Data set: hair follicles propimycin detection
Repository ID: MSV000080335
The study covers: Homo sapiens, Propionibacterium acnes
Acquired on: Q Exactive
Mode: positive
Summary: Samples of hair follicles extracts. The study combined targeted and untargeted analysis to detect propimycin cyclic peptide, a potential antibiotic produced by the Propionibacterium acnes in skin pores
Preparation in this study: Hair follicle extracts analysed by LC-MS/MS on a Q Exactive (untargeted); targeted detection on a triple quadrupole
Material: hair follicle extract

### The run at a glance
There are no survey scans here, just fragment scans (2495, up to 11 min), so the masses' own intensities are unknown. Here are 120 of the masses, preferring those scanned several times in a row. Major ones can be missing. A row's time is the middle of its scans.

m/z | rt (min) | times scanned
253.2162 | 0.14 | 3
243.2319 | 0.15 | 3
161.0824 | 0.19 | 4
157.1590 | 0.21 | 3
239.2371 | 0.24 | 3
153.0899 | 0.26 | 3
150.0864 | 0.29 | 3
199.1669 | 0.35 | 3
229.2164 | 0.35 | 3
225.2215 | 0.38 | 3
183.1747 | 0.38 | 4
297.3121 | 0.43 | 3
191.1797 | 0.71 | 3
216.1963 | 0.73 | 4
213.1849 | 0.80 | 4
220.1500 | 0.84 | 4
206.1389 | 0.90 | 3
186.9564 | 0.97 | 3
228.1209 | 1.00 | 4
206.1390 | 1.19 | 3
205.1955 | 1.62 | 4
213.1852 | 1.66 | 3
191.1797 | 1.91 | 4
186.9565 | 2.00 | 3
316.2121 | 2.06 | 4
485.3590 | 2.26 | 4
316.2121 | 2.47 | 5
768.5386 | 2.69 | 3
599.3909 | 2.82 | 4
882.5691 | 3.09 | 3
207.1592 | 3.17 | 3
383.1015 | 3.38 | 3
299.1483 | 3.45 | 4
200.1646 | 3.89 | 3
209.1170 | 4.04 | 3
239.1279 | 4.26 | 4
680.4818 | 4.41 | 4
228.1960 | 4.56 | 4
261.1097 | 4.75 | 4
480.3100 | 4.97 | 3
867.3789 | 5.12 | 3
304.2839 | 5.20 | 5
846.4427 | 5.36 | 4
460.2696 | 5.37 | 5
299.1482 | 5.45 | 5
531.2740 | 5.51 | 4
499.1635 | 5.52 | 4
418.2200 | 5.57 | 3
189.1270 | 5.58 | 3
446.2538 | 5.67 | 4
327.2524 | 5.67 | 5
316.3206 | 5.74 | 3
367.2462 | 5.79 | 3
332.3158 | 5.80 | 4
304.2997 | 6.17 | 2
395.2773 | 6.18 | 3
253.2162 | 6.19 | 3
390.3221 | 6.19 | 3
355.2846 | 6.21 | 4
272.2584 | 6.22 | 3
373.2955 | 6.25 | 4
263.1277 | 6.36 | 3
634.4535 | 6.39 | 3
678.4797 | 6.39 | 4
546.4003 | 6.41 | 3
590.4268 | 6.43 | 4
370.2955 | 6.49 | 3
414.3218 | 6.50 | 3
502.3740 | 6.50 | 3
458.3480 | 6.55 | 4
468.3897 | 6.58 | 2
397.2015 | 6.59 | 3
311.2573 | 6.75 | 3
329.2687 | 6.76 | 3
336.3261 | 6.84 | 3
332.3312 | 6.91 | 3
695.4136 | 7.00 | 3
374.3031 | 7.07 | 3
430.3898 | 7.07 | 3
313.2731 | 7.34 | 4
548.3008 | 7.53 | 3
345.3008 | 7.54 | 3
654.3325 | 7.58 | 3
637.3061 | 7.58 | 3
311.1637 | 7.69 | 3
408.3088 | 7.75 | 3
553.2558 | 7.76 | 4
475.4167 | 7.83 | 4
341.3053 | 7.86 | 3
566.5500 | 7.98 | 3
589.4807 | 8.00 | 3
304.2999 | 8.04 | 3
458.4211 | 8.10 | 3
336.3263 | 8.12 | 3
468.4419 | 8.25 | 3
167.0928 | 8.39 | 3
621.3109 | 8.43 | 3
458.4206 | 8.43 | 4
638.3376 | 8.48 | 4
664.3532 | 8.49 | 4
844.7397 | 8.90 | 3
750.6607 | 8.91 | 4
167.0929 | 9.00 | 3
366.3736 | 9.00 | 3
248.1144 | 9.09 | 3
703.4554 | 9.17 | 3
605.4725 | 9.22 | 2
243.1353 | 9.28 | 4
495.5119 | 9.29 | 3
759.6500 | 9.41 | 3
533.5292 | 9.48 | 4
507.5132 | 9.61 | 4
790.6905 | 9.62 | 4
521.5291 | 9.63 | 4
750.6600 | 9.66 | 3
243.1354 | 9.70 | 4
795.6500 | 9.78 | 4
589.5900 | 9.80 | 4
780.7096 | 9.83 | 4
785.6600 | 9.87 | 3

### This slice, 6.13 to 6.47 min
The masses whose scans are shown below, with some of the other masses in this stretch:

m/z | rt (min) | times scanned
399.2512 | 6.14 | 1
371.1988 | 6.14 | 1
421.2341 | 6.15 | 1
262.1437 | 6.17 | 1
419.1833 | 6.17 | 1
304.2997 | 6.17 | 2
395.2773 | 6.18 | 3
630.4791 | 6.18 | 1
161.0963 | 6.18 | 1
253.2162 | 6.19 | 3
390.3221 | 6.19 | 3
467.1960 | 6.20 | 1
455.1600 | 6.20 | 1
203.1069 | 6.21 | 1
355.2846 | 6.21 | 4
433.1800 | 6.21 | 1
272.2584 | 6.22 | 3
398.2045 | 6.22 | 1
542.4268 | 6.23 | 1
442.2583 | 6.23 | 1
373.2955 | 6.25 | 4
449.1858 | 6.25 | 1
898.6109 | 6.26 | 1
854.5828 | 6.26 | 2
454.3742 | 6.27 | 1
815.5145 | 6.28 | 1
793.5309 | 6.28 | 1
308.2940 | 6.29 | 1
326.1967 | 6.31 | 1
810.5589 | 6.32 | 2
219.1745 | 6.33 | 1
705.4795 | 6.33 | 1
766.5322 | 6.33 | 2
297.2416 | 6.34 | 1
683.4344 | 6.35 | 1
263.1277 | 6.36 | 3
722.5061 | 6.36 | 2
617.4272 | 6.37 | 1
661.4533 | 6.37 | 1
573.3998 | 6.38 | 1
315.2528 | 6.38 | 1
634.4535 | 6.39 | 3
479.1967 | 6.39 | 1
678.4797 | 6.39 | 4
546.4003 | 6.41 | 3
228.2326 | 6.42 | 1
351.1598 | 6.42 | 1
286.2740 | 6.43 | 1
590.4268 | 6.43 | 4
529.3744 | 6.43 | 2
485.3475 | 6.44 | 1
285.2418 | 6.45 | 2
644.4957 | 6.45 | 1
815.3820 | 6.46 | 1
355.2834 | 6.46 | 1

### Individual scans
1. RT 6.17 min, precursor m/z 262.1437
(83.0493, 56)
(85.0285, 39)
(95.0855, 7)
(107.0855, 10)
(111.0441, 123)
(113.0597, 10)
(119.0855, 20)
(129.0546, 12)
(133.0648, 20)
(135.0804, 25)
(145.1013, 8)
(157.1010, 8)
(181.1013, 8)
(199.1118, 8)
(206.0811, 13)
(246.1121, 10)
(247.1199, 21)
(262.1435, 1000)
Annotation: Likely formula C15H19NO3 ([M+H]+, ion C15H20NO3+). Estimated probability 0.85.
Peaks:
- 262.1435 = C15H20NO3+ precursor
- 247.1199 = C14H17NO3+•
- 246.1121 = C14H16NO3+ loss of CH4
- 206.0811 = C11H12NO3+ loss of C4H8
- 199.1118 = C14H15O+ loss of CH5NO2
- 181.1013 = C14H13+
- 157.1010 = C12H13+
- 145.1013 = C11H13+
- 135.0804 = C9H11O+
- 133.0648 = C9H9O+
- 129.0546 = C6H9O3+
- 119.0855 = C9H11+
- 113.0597 = C6H9O2+
- 111.0441 = C6H7O2+
- 107.0855 = C8H11+
- 95.0855 = C7H11+
- 85.0285 = C4H5O2+
- 83.0493 = C5H7O+

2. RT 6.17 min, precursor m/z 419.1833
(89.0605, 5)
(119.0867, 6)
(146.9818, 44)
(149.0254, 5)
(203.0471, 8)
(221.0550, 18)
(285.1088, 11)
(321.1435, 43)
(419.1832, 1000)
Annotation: The ion is C24H28NaO5+. This ion alone may not settle the call.

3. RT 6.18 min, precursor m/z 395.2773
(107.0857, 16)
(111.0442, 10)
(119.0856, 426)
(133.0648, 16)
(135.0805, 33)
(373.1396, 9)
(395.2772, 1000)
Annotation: Tentatively the lipid MG 18:1;O (C21H40O5, [M+Na]+). This ion alone may not settle the call. Estimated probability 0.64.
Peaks:
- 395.2772 = C21H40NaO5+ precursor
- 135.0805 = C9H11O+
- 119.0856 = C9H11+

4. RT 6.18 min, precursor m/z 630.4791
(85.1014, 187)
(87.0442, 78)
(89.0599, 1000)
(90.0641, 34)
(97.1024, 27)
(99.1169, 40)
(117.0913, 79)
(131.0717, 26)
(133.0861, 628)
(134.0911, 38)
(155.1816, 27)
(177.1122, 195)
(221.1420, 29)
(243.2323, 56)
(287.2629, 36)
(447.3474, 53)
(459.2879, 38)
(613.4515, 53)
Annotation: [M+NH4]+ of C31H64O11; a weak lead is CCCCCCCCCCCOCCOCCOCCOCCOCCOCCOCCOCCOCCOCCO or something close to it. Estimated probability 0.58. Likely class: Organooxygen compounds.
Peaks:
- 613.4515 = C31H65O11+ loss of NH3
- 243.2323 = C15H31O2+
- 177.1122 = C8H17O4+
- 133.0861 = C6H13O3+
- 117.0913 = C6H13O2+
- 99.1169 = C7H15+
- 89.0599 = C4H9O2+
- 87.0442 = C4H7O2+
- 85.1014 = C6H13+

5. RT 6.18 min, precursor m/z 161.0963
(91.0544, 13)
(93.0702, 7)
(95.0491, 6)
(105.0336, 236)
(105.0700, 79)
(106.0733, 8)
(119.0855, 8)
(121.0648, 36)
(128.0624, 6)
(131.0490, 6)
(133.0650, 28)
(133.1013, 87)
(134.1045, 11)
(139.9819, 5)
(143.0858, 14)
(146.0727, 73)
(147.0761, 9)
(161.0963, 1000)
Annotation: The ion is C11H13O+. This scan alone may not settle the call. Estimated probability 0.97.
Peaks:
- 161.0963 = C11H13O+ precursor
- 146.0727 = C10H10O+•
- 143.0858 = C11H11+ loss of H2O
- 133.1013 = C10H13+ loss of CO
- 133.0650 = C9H9O+ loss of C2H4
- 121.0648 = C8H9O+ loss of C3H4
- 105.0700 = C8H9+ loss of C3H4O
- 105.0336 = C7H5O+ loss of C4H8
- 91.0544 = C7H7+ loss of C4H6O

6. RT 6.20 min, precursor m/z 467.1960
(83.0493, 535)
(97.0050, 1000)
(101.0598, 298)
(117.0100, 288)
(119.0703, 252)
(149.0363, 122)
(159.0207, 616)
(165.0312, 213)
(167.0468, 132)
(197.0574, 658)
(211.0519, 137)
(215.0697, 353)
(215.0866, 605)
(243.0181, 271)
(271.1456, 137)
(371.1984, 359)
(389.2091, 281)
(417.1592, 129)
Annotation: Fragments with one fitting formula: 119.0703 C5H11O3+, 101.0598 C5H9O2+, 83.0493 C5H7O+. Formula candidates: C20H37O8P2+ 0.20.

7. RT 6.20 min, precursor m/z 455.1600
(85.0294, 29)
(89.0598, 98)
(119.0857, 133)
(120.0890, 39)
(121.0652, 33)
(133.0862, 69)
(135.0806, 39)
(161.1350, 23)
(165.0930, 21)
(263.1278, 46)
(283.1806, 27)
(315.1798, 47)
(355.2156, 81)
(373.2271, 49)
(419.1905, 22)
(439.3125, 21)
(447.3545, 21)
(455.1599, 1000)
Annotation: Fragments with one fitting formula: 135.0806 C9H11O+, 133.0862 C6H13O3+, 121.0652 C8H9O+, 119.0857 C9H11+, 89.0598 C4H9O2+. Possible markers: 133.0862 (polyethylene glycol unit), 89.0598 (polyethylene glycol unit).

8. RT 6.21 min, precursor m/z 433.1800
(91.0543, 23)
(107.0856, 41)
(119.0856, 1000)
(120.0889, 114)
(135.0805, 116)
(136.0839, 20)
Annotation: Fragments with one fitting formula: 119.0856 C9H11+. Formula candidates: C22H29N2O5S+ 0.17.

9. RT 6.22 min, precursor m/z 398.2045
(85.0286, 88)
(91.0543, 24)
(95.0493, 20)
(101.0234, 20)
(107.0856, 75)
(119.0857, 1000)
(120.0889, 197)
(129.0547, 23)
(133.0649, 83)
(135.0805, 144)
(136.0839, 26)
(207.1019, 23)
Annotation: The ion is C24H29O5+. The selected precursor is its M+1 isotope peak. Estimated probability 0.91.

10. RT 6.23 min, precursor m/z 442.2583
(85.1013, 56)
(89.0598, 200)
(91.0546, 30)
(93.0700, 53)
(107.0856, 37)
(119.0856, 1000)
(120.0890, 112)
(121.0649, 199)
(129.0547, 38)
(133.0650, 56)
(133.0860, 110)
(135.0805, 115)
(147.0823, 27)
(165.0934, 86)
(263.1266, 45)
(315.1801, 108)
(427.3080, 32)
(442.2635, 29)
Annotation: Best ion formula, uncertain: C26H36NO5+. Estimated probability 0.53.
Peaks:
- 442.2635 = C26H36NO5+ precursor
- 263.1266 = C15H19O4+
- 135.0805 = C9H11O+
- 133.0650 = C9H9O+
- 121.0649 = C8H9O+
- 119.0856 = C9H11+
- 93.0700 = C7H9+
- 85.1013 = C6H13+

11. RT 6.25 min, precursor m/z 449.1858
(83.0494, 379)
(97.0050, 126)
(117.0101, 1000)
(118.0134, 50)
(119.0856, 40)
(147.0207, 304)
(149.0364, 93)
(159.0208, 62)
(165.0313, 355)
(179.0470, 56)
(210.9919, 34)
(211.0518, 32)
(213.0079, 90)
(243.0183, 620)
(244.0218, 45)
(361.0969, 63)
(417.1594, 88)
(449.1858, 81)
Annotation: Best ion formula, uncertain: C20H35O7P2+. Estimated probability 0.58.
Peaks:
- 449.1858 = C20H35O7P2+ precursor
- 417.1594 = C19H31O6P2+ loss of CH4O
- 361.0969 = C15H23O6P2+ loss of C5H12O
- 243.0183 = C6H13O6P2+
- 213.0079 = C5H11O5P2+
- 179.0470 = C6H12O4P+
- 165.0313 = C5H10O4P+
- 159.0208 = C6H8O3P+
- 149.0364 = C5H10O3P+
- 147.0207 = C5H8O3P+
- 97.0050 = CH6O3P+
- 83.0494 = C5H7O+

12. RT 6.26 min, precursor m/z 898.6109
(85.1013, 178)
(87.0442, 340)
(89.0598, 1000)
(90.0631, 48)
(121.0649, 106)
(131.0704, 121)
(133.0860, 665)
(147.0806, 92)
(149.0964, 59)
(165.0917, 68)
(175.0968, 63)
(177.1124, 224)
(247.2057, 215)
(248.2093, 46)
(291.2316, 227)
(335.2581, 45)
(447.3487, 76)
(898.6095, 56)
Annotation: [M+NH4]+ of C45H84O16; a weak lead is CCCCCCCCCc1ccc(OCCOCCOCCOCCOCCOCCOCCOCCOCCOCCOCCOCCOCCOCCOCCO)cc1 or something close to it. Estimated probability 0.52.
Chance of each structure for C45H84O16 [M+NH4]+:
- 0.39 CCCCCCCCCc1ccc(OCCOCCOCCOCCOCCOCCOCCOCCOCCOCCOCCOCCOCCOCCOCCO)cc1
- 0.04 CCC(C)CCC(CC)c1ccc(OCCOCCOCCOCCOCCOCCOCCOCCOCCOCCOCCOCCOCCOCCOCCO)cc1
- 0.57 other
Peaks:
- 898.6095 = C45H88NO16+ precursor
- 447.3487 = C28H47O4+
- 335.2581 = C21H35O3+
- 291.2316 = C19H31O2+
- 247.2057 = C17H27O+
- 177.1124 = C8H17O4+
- 175.0968 = C8H15O4+
- 165.0917 = C10H13O2+
- 149.0964 = C10H13O+
- 147.0806 = C10H11O+
- 133.0860 = C6H13O3+
- 131.0704 = C6H11O3+
- 121.0649 = C8H9O+
- 89.0598 = C4H9O2+
- 87.0442 = C4H7O2+
- 85.1013 = C6H13+

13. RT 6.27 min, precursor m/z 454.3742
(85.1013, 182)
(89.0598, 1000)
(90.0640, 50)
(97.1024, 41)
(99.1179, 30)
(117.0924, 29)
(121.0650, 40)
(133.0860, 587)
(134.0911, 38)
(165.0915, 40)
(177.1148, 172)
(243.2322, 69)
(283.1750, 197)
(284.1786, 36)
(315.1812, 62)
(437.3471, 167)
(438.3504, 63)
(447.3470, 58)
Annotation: [M+NH4]+ of C23H48O7; a weak lead is CCCCCCCCCCCOCCOCCOCCOCCOCCOCCO or something close to it. Estimated probability 0.65.
Peaks:
- 437.3471 = C23H49O7+ loss of NH3
- 283.1750 = C12H27O7+
- 243.2322 = C15H31O2+
- 177.1148 = C11H15NO+•
- 165.0915 = C10H13O2+
- 133.0860 = C6H13O3+
- 89.0598 = C4H9O2+
- 85.1013 = C6H13+

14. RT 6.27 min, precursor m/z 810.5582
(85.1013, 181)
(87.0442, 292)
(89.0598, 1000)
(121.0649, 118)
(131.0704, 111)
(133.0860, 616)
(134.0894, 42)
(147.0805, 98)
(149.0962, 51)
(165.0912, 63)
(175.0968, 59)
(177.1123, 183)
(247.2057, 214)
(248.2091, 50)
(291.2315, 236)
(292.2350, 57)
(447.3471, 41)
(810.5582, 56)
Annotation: [M+NH4]+ of C41H76O14; a weak lead is CCCCCCCCCc1ccc(OCCOCCOCCOCCOCCOCCOCCOCCOCCOCCOCCOCCOCCO)cc1 or something close to it. Estimated probability 0.52. Likely class: Phenol ethers.
Chance of each structure for C41H76O14 [M+NH4]+:
- 0.23 CCCCCCCCCc1ccc(OCCOCCOCCOCCOCCOCCOCCOCCOCCOCCOCCOCCOCCO)cc1
- 0.05 CCCCCCC(C)(C)c1ccc(OCCOCCOCCOCCOCCOCCOCCOCCOCCOCCOCCOCCOCCO)cc1
- 0.05 CCC(C)CCC(CC)c1ccc(OCCOCCOCCOCCOCCOCCOCCOCCOCCOCCOCCOCCOCCO)cc1
- 0.03 CCCCCC(C)(CC)c1ccc(OCCOCCOCCOCCOCCOCCOCCOCCOCCOCCOCCOCCOCCO)cc1
- 0.64 other
Peaks:
- 810.5582 = C41H80NO14+ precursor
- 291.2315 = C19H31O2+
- 247.2057 = C17H27O+
- 177.1123 = C8H17O4+
- 175.0968 = C8H15O4+
- 165.0912 = C10H13O2+
- 149.0962 = C10H13O+
- 147.0805 = C10H11O+
- 133.0860 = C6H13O3+
- 131.0704 = C6H11O3+
- 121.0649 = C8H9O+
- 89.0598 = C4H9O2+
- 87.0442 = C4H7O2+
- 85.1013 = C6H13+

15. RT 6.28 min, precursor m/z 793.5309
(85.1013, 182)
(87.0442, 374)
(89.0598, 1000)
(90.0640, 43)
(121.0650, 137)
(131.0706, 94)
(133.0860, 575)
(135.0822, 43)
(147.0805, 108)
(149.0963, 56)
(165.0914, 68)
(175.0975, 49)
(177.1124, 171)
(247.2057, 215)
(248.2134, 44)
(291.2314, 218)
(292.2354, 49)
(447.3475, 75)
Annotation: Appears at about the same time as scan 14, and the two masses fit one molecule, C41H76O14, as [M+NH4]+ there and [M+H]+ here. [M+H]+ of C41H76O14; a weak lead is CCCCCCCCCc1ccc(OCCOCCOCCOCCOCCOCCOCCOCCOCCOCCOCCOCCOCCO)cc1 or something close to it. Estimated probability 0.52. Likely class: Phenol ethers.
Chance of each structure for C41H76O14 [M+H]+:
- 0.31 CCCCCCCCCc1ccc(OCCOCCOCCOCCOCCOCCOCCOCCOCCOCCOCCOCCOCCO)cc1
- 0.05 CCC(C)CCC(CC)c1ccc(OCCOCCOCCOCCOCCOCCOCCOCCOCCOCCOCCOCCOCCO)cc1
- 0.03 CCCCCCC(C)(C)c1ccc(OCCOCCOCCOCCOCCOCCOCCOCCOCCOCCOCCOCCOCCO)cc1
- 0.61 other
Peaks:
- 291.2314 = C19H31O2+
- 247.2057 = C17H27O+
- 177.1124 = C8H17O4+
- 175.0975 = C8H15O4+
- 165.0914 = C10H13O2+
- 149.0963 = C10H13O+
- 147.0805 = C10H11O+
- 133.0860 = C6H13O3+
- 131.0706 = C6H11O3+
- 121.0650 = C8H9O+
- 89.0598 = C4H9O2+
- 87.0442 = C4H7O2+
- 85.1013 = C6H13+

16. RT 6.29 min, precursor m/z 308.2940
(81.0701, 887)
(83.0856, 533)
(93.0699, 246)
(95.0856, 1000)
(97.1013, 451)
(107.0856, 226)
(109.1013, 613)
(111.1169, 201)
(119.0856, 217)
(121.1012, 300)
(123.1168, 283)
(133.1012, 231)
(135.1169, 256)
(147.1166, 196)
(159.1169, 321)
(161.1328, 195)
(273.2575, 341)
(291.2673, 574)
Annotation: Likely formula C20H37NO ([M+H]+, ion C20H38NO+). Estimated probability 0.88.
Peaks:
- 291.2673 = C20H35O+ loss of NH3
- 273.2575 = C20H33+ loss of H2O + NH3
- 161.1328 = C12H17+
- 159.1169 = C12H15+
- 147.1166 = C11H15+
- 133.1012 = C10H13+
- 119.0856 = C9H11+
- 111.1169 = C8H15+
- 109.1013 = C8H13+
- 107.0856 = C8H11+
- 97.1013 = C7H13+
- 95.0856 = C7H11+
- 93.0699 = C7H9+
- 83.0856 = C6H11+
- 81.0701 = C6H9+

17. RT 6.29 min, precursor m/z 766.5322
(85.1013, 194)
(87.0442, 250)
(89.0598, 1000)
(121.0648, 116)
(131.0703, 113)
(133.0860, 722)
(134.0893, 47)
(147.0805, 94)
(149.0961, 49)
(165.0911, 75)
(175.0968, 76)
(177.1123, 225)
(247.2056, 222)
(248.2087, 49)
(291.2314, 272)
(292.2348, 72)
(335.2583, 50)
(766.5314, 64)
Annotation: [M+NH4]+ of C39H72O13; a weak lead is CCCCCCCCCc1ccc(OCCOCCOCCOCCOCCOCCOCCOCCOCCOCCOCCOCCO)cc1 or something close to it. Estimated probability 0.52.
Chance of each structure for C39H72O13 [M+NH4]+:
- 0.33 CCCCCCCCCc1ccc(OCCOCCOCCOCCOCCOCCOCCOCCOCCOCCOCCOCCO)cc1
- 0.04 CCCCCCC(C)(C)c1ccc(OCCOCCOCCOCCOCCOCCOCCOCCOCCOCCOCCOCCO)cc1
- 0.63 other
Peaks:
- 766.5314 = C39H76NO13+ precursor
- 335.2583 = C21H35O3+
- 291.2314 = C19H31O2+
- 247.2056 = C17H27O+
- 177.1123 = C8H17O4+
- 175.0968 = C8H15O4+
- 165.0911 = C10H13O2+
- 149.0961 = C10H13O+
- 147.0805 = C10H11O+
- 133.0860 = C6H13O3+
- 131.0703 = C6H11O3+
- 121.0648 = C8H9O+
- 89.0598 = C4H9O2+
- 87.0442 = C4H7O2+
- 85.1013 = C6H13+

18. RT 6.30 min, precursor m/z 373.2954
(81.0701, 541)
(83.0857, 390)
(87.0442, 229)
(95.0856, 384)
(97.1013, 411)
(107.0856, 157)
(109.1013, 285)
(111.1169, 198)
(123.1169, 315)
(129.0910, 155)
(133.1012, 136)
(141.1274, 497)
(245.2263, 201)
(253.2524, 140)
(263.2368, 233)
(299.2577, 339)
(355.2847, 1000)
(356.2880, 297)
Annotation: Appears at about the same time as scan 3, and the two masses fit one molecule, C21H40O5, as [M+Na]+ there and [M+H]+ here. Tentatively the lipid MG 18:1;O (C21H40O5, [M+H]+). Estimated probability 0.67.
Peaks:
- 355.2847 = C21H39O4+ loss of H2O
- 299.2577 = C18H35O3+ loss of C3H6O2
- 263.2368 = C18H31O+
- 253.2524 = C17H33O+
- 245.2263 = C18H29+
- 141.1274 = C9H17O+
- 133.1012 = C10H13+
- 129.0910 = C7H13O2+
- 111.1169 = C8H15+
- 109.1013 = C8H13+
- 107.0856 = C8H11+
- 97.1013 = C7H13+
- 95.0856 = C7H11+
- 87.0442 = C4H7O2+
- 83.0857 = C6H11+
- 81.0701 = C6H9+

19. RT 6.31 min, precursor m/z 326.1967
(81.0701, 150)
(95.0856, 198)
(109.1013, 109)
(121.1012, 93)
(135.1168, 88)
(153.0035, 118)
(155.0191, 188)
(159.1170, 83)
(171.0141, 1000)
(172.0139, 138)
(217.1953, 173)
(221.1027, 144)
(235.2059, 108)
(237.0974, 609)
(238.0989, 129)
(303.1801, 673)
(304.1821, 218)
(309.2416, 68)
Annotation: Fragments with one fitting formula: 159.1170 C12H15+, 109.1013 C8H13+, 95.0856 C7H11+, 81.0701 C6H9+.

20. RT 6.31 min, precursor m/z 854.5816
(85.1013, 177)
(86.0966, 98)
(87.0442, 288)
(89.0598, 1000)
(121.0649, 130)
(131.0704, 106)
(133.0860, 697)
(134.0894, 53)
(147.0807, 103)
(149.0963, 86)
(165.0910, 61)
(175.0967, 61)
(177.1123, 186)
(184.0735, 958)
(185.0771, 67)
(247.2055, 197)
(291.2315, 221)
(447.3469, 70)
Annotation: Fragments with one fitting formula: 149.0963 C10H13O+, 131.0704 C6H11O3+, 89.0598 C4H9O2+, 87.0442 C4H7O2+, 86.0966 C5H12N+, 85.1013 C6H13+. Possible markers: 89.0598 (polyethylene glycol unit).

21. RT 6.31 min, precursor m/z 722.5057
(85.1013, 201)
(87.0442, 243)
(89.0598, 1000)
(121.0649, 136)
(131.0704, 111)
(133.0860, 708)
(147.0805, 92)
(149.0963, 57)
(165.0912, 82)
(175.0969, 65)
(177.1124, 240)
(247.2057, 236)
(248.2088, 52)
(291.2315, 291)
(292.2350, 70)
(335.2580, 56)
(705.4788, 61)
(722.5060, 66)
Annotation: [M+NH4]+ of C37H68O12; a weak lead is CCCCCCCCCc1ccc(OCCOCCOCCOCCOCCOCCOCCOCCOCCOCCOCCO)cc1 or something close to it. Estimated probability 0.52.
Chance of each structure for C37H68O12 [M+NH4]+:
- 0.34 CCCCCCCCCc1ccc(OCCOCCOCCOCCOCCOCCOCCOCCOCCOCCOCCO)cc1
- 0.09 CCCCCCC(C)(C)c1ccc(OCCOCCOCCOCCOCCOCCOCCOCCOCCOCCOCCO)cc1
- 0.04 CCC(C)CCC(CC)c1ccc(OCCOCCOCCOCCOCCOCCOCCOCCOCCOCCOCCO)cc1
- 0.53 other
Peaks:
- 722.5060 = C37H72NO12+ precursor
- 705.4788 = C37H69O12+ loss of NH3
- 335.2580 = C21H35O3+
- 291.2315 = C19H31O2+
- 247.2057 = C17H27O+
- 177.1124 = C8H17O4+
- 175.0969 = C8H15O4+
- 165.0912 = C10H13O2+
- 149.0963 = C10H13O+
- 147.0805 = C10H11O+
- 133.0860 = C6H13O3+
- 131.0704 = C6H11O3+
- 121.0649 = C8H9O+
- 89.0598 = C4H9O2+
- 87.0442 = C4H7O2+
- 85.1013 = C6H13+

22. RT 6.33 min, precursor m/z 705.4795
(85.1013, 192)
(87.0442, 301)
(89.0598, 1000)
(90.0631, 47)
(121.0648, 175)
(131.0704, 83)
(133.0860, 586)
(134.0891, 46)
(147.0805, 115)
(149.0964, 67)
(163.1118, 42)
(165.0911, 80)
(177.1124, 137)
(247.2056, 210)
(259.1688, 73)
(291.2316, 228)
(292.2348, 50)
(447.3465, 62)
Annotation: Elutes with scan 21, and the two masses fit one molecule, C37H68O12, as [M+NH4]+ there and [M+H]+ here. [M+H]+ of C37H68O12; a weak lead is CCCCCCCCCc1ccc(OCCOCCOCCOCCOCCOCCOCCOCCOCCOCCOCCO)cc1 or something close to it. Estimated probability 0.52. Likely class: Phenol ethers.
Chance of each structure for C37H68O12 [M+H]+:
- 0.38 CCCCCCCCCc1ccc(OCCOCCOCCOCCOCCOCCOCCOCCOCCOCCOCCO)cc1
- 0.04 CCCCCCC(C)(C)c1ccc(OCCOCCOCCOCCOCCOCCOCCOCCOCCOCCOCCO)cc1
- 0.03 CCC(C)CCC(CC)c1ccc(OCCOCCOCCOCCOCCOCCOCCOCCOCCOCCOCCO)cc1
- 0.55 other
Peaks:
- 291.2316 = C19H31O2+
- 259.1688 = C17H23O2+
- 247.2056 = C17H27O+
- 177.1124 = C8H17O4+
- 165.0911 = C10H13O2+
- 163.1118 = C11H15O+
- 149.0964 = C10H13O+
- 147.0805 = C10H11O+
- 133.0860 = C6H13O3+
- 131.0704 = C6H11O3+
- 121.0648 = C8H9O+
- 89.0598 = C4H9O2+
- 87.0442 = C4H7O2+
- 85.1013 = C6H13+

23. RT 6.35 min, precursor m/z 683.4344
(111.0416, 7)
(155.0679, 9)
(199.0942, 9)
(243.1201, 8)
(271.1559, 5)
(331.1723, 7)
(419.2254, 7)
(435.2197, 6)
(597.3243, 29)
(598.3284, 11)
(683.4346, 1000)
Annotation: [M+Na]+ of C35H64O11; a weak lead is CCCCCCCCCc1ccc(OCCOCCOCCOCCOCCOCCOCCOCCOCCOCCO)cc1 or something close to it. This ion alone may not settle the call. Estimated probability 0.51.
Peaks:
- 683.4346 = C35H64NaO11+ precursor
- 597.3243 = C29H50NaO11+ loss of C6H14
- 435.2197 = C18H36NaO10+
- 419.2254 = C18H36NaO9+
- 331.1723 = C14H28NaO7+
- 243.1201 = C10H20NaO5+
- 199.0942 = C8H16NaO4+
- 155.0679 = C6H12NaO3+
- 111.0416 = C4H8NaO2+

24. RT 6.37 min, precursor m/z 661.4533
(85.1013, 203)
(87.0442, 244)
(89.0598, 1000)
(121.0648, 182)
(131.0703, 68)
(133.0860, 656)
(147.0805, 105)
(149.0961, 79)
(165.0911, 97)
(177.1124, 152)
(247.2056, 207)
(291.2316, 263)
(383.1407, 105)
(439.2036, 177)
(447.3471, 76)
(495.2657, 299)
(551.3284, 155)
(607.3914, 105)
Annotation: Elutes with scan 23, and together they fit one molecule, C35H64O11, as [M+Na]+ there and [M+H]+ here. [M+H]+ of C35H64O11; a weak lead is CCCCCCCCCc1ccc(OCCOCCOCCOCCOCCOCCOCCOCCOCCOCCO)cc1 or something close to it. Estimated probability 0.52.
Chance of each structure for C35H64O11 [M+H]+:
- 0.28 CCCCCCCCCc1ccc(OCCOCCOCCOCCOCCOCCOCCOCCOCCOCCO)cc1
- 0.07 CC(C)C(C)CC(C)(C)c1ccc(OCCOCCOCCOCCOCCOCCOCCOCCOCCOCCO)cc1
- 0.03 CCCCCCC(C)(C)c1ccc(OCCOCCOCCOCCOCCOCCOCCOCCOCCOCCO)cc1
- 0.03 CCC(C)CCC(CC)c1ccc(OCCOCCOCCOCCOCCOCCOCCOCCOCCOCCO)cc1
- 0.03 CC(C)CCCCCCc1ccc(OCCOCCOCCOCCOCCOCCOCCOCCOCCOCCO)cc1
- 0.56 other
Peaks:
- 291.2316 = C19H31O2+
- 247.2056 = C17H27O+
- 177.1124 = C8H17O4+
- 165.0911 = C10H13O2+
- 149.0961 = C10H13O+
- 147.0805 = C10H11O+
- 133.0860 = C6H13O3+
- 131.0703 = C6H11O3+
- 121.0648 = C8H9O+
- 89.0598 = C4H9O2+
- 87.0442 = C4H7O2+
- 85.1013 = C6H13+

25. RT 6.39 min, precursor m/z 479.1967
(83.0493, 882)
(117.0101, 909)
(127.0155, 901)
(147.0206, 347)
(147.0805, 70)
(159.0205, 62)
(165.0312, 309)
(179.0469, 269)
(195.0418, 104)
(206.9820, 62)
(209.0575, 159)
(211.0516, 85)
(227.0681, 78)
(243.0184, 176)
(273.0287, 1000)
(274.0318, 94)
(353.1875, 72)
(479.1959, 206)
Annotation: Likely formula C21H36O8P2 ([M+H]+, ion C21H37O8P2+). Estimated probability 0.78.
Chance of each structure for C21H36O8P2 [M+H]+:
- 0.13 COP(=O)(OC)OCC1(CO)COP(Oc2ccc(C(C)(C)C)cc2C(C)(C)C)OC1 (in silico)
- 0.87 other
Peaks:
- 479.1959 = C21H37O8P2+ precursor
- 353.1875 = C19H30O4P+
- 273.0287 = C7H15O7P2+
- 243.0184 = C6H13O6P2+
- 211.0516 = C10H12O3P+
- 209.0575 = C7H14O5P+
- 206.9820 = C2H9O7P2+
- 195.0418 = C6H12O5P+
- 179.0469 = C6H12O4P+
- 165.0312 = C5H10O4P+
- 159.0205 = C6H8O3P+
- 147.0805 = C10H11O+
- 147.0206 = C5H8O3P+
- 127.0155 = C2H8O4P+
- 83.0493 = C5H7O+

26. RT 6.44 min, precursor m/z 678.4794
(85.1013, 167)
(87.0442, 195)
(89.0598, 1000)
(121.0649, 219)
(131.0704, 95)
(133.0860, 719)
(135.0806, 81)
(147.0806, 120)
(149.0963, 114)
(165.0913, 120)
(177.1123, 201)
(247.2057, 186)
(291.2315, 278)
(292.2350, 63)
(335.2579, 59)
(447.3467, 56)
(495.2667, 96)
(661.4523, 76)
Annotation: Appears at about the same time as scan 23, and the two masses fit one molecule, C35H64O11, as [M+Na]+ there and [M+NH4]+ here. [M+NH4]+ of C35H64O11; a weak lead is CCCCCCCCCc1ccc(OCCOCCOCCOCCOCCOCCOCCOCCOCCOCCO)cc1 or something close to it. Estimated probability 0.52.
Chance of each structure for C35H64O11 [M+NH4]+:
- 0.18 CCCCCCCCCc1ccc(OCCOCCOCCOCCOCCOCCOCCOCCOCCOCCO)cc1
- 0.14 CCCCCCC(C)(C)c1ccc(OCCOCCOCCOCCOCCOCCOCCOCCOCCOCCO)cc1
- 0.06 CC(C)CC(C)CC(C)c1ccc(OCCOCCOCCOCCOCCOCCOCCOCCOCCOCCO)cc1
- 0.62 other
Peaks:
- 661.4523 = C35H65O11+ loss of NH3
- 335.2579 = C21H35O3+
- 291.2315 = C19H31O2+
- 247.2057 = C17H27O+
- 177.1123 = C8H17O4+
- 165.0913 = C10H13O2+
- 149.0963 = C10H13O+
- 147.0806 = C10H11O+
- 135.0806 = C9H11O+
- 133.0860 = C6H13O3+
- 131.0704 = C6H11O3+
- 121.0649 = C8H9O+
- 89.0598 = C4H9O2+
- 87.0442 = C4H7O2+
- 85.1013 = C6H13+

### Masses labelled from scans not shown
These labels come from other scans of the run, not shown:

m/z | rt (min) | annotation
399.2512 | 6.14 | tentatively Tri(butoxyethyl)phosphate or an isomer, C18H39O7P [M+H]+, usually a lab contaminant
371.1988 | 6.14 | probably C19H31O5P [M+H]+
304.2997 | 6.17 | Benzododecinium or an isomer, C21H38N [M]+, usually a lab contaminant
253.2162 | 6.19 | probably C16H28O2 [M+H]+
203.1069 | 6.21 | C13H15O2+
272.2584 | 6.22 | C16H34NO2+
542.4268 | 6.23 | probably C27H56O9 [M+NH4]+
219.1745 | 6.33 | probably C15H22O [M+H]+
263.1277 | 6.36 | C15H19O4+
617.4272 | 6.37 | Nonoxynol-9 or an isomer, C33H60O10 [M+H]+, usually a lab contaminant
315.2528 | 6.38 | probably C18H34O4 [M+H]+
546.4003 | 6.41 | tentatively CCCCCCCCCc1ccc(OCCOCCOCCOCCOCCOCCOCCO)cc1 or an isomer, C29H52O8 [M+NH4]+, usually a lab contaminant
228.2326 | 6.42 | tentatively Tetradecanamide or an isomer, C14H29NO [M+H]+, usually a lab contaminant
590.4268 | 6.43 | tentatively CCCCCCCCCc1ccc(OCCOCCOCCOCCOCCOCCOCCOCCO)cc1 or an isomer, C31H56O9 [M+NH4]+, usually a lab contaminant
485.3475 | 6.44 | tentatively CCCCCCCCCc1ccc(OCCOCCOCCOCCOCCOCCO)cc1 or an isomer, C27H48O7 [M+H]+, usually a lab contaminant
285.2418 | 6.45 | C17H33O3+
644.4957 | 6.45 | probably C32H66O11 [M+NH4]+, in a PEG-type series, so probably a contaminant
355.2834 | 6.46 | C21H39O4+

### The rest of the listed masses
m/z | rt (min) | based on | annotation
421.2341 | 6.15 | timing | probably [M+Na]+ of the molecule that gives 399.2512 (tentatively Tri(butoxyethyl)phosphate or an isomer), usually a lab contaminant
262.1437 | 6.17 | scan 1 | probably C15H19NO3 [M+H]+
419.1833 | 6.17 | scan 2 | probably C24H28NaO5+
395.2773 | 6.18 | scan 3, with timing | probably [M+Na]+ of the molecule that gives 373.2955 (tentatively MG 18:1;O)
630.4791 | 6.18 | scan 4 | tentatively CCCCCCCCCCCOCCOCCOCCOCCOCCOCCOCCOCCOCCOCCO or an isomer, C31H64O11 [M+NH4]+, usually a lab contaminant
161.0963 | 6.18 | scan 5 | probably C11H13O+
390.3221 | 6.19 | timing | probably [M+NH4]+ of the molecule that gives 373.2955 (tentatively MG 18:1;O)
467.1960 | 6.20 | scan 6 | unknown
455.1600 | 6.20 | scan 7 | unknown
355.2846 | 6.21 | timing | probably [M+H-H2O]+ of the molecule that gives 373.2955 (tentatively MG 18:1;O)
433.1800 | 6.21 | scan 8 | unknown
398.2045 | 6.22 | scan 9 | perhaps an isotope peak of C24H29O5+
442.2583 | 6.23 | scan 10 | tentatively C26H36NO5+
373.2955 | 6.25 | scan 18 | tentatively MG 18:1;O, C21H40O5 [M+H]+
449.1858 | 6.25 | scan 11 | tentatively C20H35O7P2+
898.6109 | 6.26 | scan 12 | tentatively CCCCCCCCCc1ccc(OCCOCCOCCOCCOCCOCCOCCOCCOCCOCCOCCOCCOCCOCCOCCO)cc1 or an isomer, C45H84O16 [M+NH4]+, usually a lab contaminant
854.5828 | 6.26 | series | probably an ethoxylated polymer, one of a series with steps of C2H4O
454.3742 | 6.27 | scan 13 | tentatively CCCCCCCCCCCOCCOCCOCCOCCOCCOCCO or an isomer, C23H48O7 [M+NH4]+, usually a lab contaminant
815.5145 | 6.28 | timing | probably [M+Na]+ of the molecule that gives 793.5309 (C41H76O14), usually a lab contaminant
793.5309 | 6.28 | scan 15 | tentatively CCCCCCCCCc1ccc(OCCOCCOCCOCCOCCOCCOCCOCCOCCOCCOCCOCCOCCO)cc1 or an isomer, C41H76O14 [M+H]+, usually a lab contaminant
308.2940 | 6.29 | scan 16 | probably C20H37NO [M+H]+
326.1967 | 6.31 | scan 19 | unknown
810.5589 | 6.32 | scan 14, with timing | probably [M+NH4]+ of the molecule that gives 793.5309 (C41H76O14), usually a lab contaminant
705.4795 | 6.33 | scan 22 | tentatively CCCCCCCCCc1ccc(OCCOCCOCCOCCOCCOCCOCCOCCOCCOCCOCCO)cc1 or an isomer, C37H68O12 [M+H]+, usually a lab contaminant
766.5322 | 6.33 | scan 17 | tentatively CCCCCCCCCc1ccc(OCCOCCOCCOCCOCCOCCOCCOCCOCCOCCOCCOCCO)cc1 or an isomer, C39H72O13 [M+NH4]+, usually a lab contaminant
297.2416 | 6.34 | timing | probably [M+H-H2O]+ of the molecule that gives 315.2528 (C18H34O4)
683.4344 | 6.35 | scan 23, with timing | probably [M+Na]+ of the molecule that gives 661.4533 (C35H64O11), usually a lab contaminant
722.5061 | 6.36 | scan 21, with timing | probably [M+NH4]+ of the molecule that gives 705.4795 (C37H68O12), usually a lab contaminant
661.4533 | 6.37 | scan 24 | tentatively CCCCCCCCCc1ccc(OCCOCCOCCOCCOCCOCCOCCOCCOCCOCCO)cc1 or an isomer, C35H64O11 [M+H]+, usually a lab contaminant
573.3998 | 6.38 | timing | probably [M+H]+ of the molecule that gives 590.4268 (tentatively CCCCCCCCCc1ccc(OCCOCCOCCOCCOCCOCCOCCOCCO)cc1 or an isomer), usually a lab contaminant
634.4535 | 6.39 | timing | probably [M+NH4]+ of the molecule that gives 617.4272 (Nonoxynol-9 or an isomer), usually a lab contaminant
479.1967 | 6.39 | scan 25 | probably C21H36O8P2 [M+H]+
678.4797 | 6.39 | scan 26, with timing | probably [M+NH4]+ of the molecule that gives 661.4533 (C35H64O11), usually a lab contaminant
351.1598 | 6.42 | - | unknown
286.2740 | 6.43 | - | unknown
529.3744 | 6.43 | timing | probably [M+H]+ of the molecule that gives 546.4003 (tentatively CCCCCCCCCc1ccc(OCCOCCOCCOCCOCCOCCOCCO)cc1 or an isomer), usually a lab contaminant
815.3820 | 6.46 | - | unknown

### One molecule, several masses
- At 6.14 min, 2 masses probably come from one molecule, tentatively Tri(butoxyethyl)phosphate or an isomer (C18H39O7P), usually a lab contaminant: 399.2512 [M+H]+ and 421.2341 [M+Na]+.
- At 6.25 min, 4 masses probably come from one molecule, tentatively MG 18:1;O (C21H40O5): 373.2955 [M+H]+, 395.2773 [M+Na]+, 390.3221 [M+NH4]+ and 355.2846 [M+H-H2O]+.
- At 6.28 min, 3 masses probably come from one molecule, tentatively CCCCCCCCCc1ccc(OCCOCCOCCOCCOCCOCCOCCOCCOCCOCCOCCOCCOCCO)cc1 or an isomer (C41H76O14), usually a lab contaminant: 793.5309 [M+H]+, 815.5145 [M+Na]+ and 810.5589 [M+NH4]+.
- At 6.33 min, 2 masses probably come from one molecule, tentatively CCCCCCCCCc1ccc(OCCOCCOCCOCCOCCOCCOCCOCCOCCOCCOCCO)cc1 or an isomer (C37H68O12), usually a lab contaminant: 705.4795 [M+H]+ and 722.5061 [M+NH4]+.
- At 6.37 min, 2 masses probably come from one molecule, Nonoxynol-9 or an isomer (C33H60O10), usually a lab contaminant: 617.4272 [M+H]+ and 634.4535 [M+NH4]+.
- At 6.37 min, 3 masses probably come from one molecule, tentatively CCCCCCCCCc1ccc(OCCOCCOCCOCCOCCOCCOCCOCCOCCOCCO)cc1 or an isomer (C35H64O11), usually a lab contaminant: 661.4533 [M+H]+, 683.4344 [M+Na]+ and 678.4797 [M+NH4]+.
- At 6.38 min, 2 masses probably come from one molecule, C18H34O4: 315.2528 [M+H]+ and 297.2416 [M+H-H2O]+.
- At 6.41 min, 2 masses probably come from one molecule, tentatively CCCCCCCCCc1ccc(OCCOCCOCCOCCOCCOCCOCCO)cc1 or an isomer (C29H52O8), usually a lab contaminant: 546.4003 [M+NH4]+ and 529.3744 [M+H]+.
- At 6.43 min, 2 masses probably come from one molecule, tentatively CCCCCCCCCc1ccc(OCCOCCOCCOCCOCCOCCOCCOCCO)cc1 or an isomer (C31H56O9), usually a lab contaminant: 590.4268 [M+NH4]+ and 573.3998 [M+H]+.